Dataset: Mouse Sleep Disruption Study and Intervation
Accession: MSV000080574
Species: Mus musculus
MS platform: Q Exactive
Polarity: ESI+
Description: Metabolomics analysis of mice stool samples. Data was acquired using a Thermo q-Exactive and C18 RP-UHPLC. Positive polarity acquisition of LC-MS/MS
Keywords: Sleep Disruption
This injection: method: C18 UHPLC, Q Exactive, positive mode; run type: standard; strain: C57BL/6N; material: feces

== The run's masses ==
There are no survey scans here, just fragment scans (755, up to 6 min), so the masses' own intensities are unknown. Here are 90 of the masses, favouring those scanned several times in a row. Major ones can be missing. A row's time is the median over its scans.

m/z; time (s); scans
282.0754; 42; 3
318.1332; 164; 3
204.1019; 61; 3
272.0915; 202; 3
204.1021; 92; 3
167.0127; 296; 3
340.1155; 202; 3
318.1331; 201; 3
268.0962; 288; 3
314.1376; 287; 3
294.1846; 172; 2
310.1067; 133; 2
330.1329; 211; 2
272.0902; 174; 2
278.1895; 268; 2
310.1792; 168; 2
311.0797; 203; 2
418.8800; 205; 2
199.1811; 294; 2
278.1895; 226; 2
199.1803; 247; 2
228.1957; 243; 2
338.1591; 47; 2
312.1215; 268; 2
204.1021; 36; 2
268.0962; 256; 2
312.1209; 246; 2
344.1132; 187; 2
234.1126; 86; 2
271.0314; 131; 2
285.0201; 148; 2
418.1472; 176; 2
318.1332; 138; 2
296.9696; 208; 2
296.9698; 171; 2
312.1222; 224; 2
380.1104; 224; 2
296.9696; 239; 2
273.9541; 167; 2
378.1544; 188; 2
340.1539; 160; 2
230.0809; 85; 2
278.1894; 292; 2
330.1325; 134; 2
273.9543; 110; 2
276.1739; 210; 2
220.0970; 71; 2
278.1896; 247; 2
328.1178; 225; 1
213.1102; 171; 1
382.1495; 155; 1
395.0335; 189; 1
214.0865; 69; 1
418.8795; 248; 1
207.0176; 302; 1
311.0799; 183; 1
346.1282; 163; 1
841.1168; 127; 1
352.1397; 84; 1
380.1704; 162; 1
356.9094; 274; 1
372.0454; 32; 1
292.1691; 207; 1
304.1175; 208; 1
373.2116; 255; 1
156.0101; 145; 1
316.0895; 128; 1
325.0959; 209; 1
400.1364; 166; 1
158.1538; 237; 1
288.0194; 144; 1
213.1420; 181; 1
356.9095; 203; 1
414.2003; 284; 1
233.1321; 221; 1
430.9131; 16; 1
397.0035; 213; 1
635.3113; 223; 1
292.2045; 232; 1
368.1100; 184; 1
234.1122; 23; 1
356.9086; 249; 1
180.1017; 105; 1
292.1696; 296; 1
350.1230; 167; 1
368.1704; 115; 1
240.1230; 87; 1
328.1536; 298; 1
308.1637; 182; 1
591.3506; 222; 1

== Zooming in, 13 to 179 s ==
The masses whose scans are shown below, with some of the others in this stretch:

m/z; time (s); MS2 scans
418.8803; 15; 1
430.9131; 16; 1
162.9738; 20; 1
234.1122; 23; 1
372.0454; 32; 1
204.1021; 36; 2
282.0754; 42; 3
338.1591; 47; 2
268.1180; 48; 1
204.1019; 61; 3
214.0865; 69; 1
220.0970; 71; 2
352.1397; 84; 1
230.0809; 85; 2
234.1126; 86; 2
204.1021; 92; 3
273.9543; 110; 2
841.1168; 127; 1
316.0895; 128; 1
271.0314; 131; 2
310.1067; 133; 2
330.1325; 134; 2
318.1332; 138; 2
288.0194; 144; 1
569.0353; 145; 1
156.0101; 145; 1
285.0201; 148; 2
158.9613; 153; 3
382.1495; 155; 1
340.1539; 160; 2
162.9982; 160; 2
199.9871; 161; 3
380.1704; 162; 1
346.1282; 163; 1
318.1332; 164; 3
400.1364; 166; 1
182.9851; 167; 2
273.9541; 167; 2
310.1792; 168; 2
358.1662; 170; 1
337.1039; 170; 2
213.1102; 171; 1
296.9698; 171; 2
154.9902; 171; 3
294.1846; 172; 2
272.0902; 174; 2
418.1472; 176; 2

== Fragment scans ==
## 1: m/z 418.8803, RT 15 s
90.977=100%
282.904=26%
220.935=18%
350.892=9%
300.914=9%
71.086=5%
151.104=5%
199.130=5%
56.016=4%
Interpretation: Likely inorganic or metal-containing ion.

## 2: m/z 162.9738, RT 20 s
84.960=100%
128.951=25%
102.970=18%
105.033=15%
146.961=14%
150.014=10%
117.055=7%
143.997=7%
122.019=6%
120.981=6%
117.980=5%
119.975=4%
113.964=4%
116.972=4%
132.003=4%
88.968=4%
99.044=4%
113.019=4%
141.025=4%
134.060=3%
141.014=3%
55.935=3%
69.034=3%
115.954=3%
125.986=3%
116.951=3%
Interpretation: Likely inorganic or metal-containing ion.

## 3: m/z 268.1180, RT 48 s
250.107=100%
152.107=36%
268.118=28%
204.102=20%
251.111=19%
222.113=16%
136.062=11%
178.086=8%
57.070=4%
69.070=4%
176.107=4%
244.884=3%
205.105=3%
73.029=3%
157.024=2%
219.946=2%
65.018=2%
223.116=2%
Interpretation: Ion C13H18NO5+, likely [M+H]+ of C13H17NO5; structure open.
Peak assignments: 152.107 = C9H14NO+ | 178.086 = C10H12NO2+ (loss of C3H6O3) | 204.102 = C12H14NO2+ (loss of CH2O2 + H2O) | 222.113 = C12H16NO3+ (loss of CH2O2) | 250.107 = C13H16NO4+ (loss of H2O) | 268.118 = precursor

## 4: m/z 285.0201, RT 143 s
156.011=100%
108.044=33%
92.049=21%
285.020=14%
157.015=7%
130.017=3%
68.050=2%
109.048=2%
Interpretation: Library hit: Sulfachloropyridazine; C10H9ClN4O2S; [M+H]+; Nc1ccc(S(=O)(=O)Nc2ccc(Cl)nn2)cc1. The spectrum does not separate it from Sulfaclozine (Nc1ccc(S(=O)(=O)Nc2cncc(Cl)n2)cc1).
Peak assignments: 68.050 = C4H6N+ | 92.049 = C6H6N+ | 108.044 = C6H6NO+ | 130.017 = C4H5ClN3+ | 156.011 = C6H6NO2S+ | 285.020 = precursor

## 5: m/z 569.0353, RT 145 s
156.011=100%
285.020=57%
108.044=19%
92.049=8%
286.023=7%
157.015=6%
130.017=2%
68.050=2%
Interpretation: Comes out with scan 4, and the two masses fit one molecule, C10H9ClN4O2S, as [M+H]+ there and [2M+H]+ here. So this ion is probably C20H19Cl2N8O4S2+.
Peak assignments: 92.049 = C6H6N+ | 108.044 = C6H6NO+

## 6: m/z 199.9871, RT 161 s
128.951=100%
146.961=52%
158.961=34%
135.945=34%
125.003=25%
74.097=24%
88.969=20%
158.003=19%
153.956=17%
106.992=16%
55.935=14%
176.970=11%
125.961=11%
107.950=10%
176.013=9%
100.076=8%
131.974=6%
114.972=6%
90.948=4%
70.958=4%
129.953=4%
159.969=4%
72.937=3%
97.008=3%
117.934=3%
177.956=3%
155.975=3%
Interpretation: Likely inorganic or metal-containing ion.

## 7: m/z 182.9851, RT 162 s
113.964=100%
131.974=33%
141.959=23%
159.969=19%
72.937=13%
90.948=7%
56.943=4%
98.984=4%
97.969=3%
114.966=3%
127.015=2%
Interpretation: Likely inorganic or metal-containing ion.

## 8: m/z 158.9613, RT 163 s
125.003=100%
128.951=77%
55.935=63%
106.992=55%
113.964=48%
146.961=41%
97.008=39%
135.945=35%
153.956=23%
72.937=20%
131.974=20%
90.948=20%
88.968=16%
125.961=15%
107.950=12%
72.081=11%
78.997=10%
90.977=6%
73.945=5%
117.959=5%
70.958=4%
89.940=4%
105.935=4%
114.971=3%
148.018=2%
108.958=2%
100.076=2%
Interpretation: Likely salt cluster ion.

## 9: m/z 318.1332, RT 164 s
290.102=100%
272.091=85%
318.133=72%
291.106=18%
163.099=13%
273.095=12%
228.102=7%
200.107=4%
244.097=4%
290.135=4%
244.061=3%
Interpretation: Ion C17H20NO5+, likely [M+H]+ of C17H19NO5; structure open.
Peak assignments: 163.099 = C10H13NO+• | 200.107 = C13H14NO+ | 228.102 = C14H14NO2+ (loss of C3H6O3) | 244.097 = C14H14NO3+ (loss of C3H6O2) | 272.091 = C15H14NO4+ (loss of C2H6O) | 290.102 = C15H16NO5+ (loss of C2H4) | 318.133 = precursor

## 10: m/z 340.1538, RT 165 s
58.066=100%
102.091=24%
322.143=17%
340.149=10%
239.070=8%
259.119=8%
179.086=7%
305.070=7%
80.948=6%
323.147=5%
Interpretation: Composition C20H22NO4+; not identified further. This scan alone may not settle the call.
Peak assignments: 58.066 = C3H8N+ | 102.091 = C5H12NO+ | 179.086 = C14H11+ | 239.070 = C15H11O3+ | 322.143 = C20H20NO3+ (loss of H2O)

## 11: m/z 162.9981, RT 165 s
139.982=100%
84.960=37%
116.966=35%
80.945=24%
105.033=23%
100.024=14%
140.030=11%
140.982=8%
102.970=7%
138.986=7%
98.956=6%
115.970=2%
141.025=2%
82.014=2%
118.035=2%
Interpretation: Likely inorganic or metal-containing ion. This scan alone may not settle the call.

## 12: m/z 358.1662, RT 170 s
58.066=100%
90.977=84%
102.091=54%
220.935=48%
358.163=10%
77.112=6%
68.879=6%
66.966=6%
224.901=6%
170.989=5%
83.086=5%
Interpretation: No confident match or formula.

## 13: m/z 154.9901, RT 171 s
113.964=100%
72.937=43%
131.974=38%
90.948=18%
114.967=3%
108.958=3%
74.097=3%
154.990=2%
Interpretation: Likely inorganic or metal-containing ion.

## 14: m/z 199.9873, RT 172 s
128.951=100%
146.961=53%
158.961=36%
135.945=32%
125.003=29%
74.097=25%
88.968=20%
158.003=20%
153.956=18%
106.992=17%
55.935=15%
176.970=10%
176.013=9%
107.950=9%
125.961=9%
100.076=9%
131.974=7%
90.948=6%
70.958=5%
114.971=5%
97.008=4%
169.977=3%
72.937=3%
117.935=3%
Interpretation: Likely inorganic or metal-containing ion.

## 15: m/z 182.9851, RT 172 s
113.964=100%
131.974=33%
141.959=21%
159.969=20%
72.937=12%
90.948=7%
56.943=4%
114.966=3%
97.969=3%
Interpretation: Likely inorganic or metal-containing ion.

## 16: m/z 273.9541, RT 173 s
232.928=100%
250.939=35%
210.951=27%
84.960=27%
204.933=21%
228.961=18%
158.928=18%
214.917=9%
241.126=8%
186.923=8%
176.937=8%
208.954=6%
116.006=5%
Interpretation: Likely inorganic or metal-containing ion.

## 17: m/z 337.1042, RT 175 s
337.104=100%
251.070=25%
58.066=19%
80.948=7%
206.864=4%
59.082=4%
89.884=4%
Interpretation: Composition C18H18NaO5+; not identified further. This ion alone may not settle the call.

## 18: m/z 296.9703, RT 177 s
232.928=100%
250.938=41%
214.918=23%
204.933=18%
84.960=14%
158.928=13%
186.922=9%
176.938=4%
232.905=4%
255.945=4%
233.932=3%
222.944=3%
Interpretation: Likely inorganic or metal-containing ion.

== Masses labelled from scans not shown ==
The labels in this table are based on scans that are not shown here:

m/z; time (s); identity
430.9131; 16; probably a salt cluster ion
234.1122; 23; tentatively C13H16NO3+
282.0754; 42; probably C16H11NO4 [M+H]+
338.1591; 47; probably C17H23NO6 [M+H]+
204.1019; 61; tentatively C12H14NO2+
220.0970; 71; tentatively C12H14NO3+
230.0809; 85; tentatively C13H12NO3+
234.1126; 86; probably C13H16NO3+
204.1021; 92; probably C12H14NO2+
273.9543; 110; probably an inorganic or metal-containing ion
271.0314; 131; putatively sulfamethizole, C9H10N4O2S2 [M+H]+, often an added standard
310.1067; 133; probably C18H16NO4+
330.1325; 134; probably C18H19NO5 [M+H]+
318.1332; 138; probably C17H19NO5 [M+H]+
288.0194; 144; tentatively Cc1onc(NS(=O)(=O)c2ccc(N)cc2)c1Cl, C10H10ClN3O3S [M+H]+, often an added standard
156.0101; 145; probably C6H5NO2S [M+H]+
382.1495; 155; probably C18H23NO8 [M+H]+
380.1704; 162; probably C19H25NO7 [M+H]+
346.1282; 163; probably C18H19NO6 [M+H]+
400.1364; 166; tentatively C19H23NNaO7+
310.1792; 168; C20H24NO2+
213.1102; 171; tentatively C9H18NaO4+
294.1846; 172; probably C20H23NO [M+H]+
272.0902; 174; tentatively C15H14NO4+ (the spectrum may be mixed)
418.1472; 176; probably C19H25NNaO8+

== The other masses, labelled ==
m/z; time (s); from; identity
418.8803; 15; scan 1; probably an inorganic or metal-containing ion
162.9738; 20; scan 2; probably an inorganic or metal-containing ion
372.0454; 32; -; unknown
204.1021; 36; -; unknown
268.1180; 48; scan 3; probably C13H17NO5 [M+H]+
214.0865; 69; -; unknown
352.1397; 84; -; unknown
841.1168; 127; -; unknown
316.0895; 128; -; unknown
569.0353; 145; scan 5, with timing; probably [2M+H]+ of the molecule that gives 285.0201 (putatively Sulfachloropyridazine or an isomer), often an added standard
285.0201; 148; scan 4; putatively Sulfachloropyridazine or an isomer, C10H9ClN4O2S [M+H]+, often an added standard
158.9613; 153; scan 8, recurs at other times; probably a salt cluster ion (perhaps background, or a peak's tail)
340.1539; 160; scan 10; probably C20H22NO4+
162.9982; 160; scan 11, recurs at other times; probably an inorganic or metal-containing ion (perhaps background, or a peak's tail)
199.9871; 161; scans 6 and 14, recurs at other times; probably an inorganic or metal-containing ion (perhaps background, or a peak's tail)
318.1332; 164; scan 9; probably C17H19NO5 [M+H]+
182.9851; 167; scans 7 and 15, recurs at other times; probably an inorganic or metal-containing ion (perhaps background, or a peak's tail)
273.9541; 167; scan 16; probably an inorganic or metal-containing ion
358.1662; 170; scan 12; unknown
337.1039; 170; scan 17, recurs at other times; probably C18H18NaO5+ (perhaps background, or a peak's tail)
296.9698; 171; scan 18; probably an inorganic or metal-containing ion
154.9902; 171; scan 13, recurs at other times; probably an inorganic or metal-containing ion (perhaps background, or a peak's tail)

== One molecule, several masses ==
- At 148 s, 2 masses probably come from one molecule, putatively Sulfachloropyridazine or an isomer (C10H9ClN4O2S), often an added standard: 285.0201 [M+H]+ and 569.0353 [2M+H]+.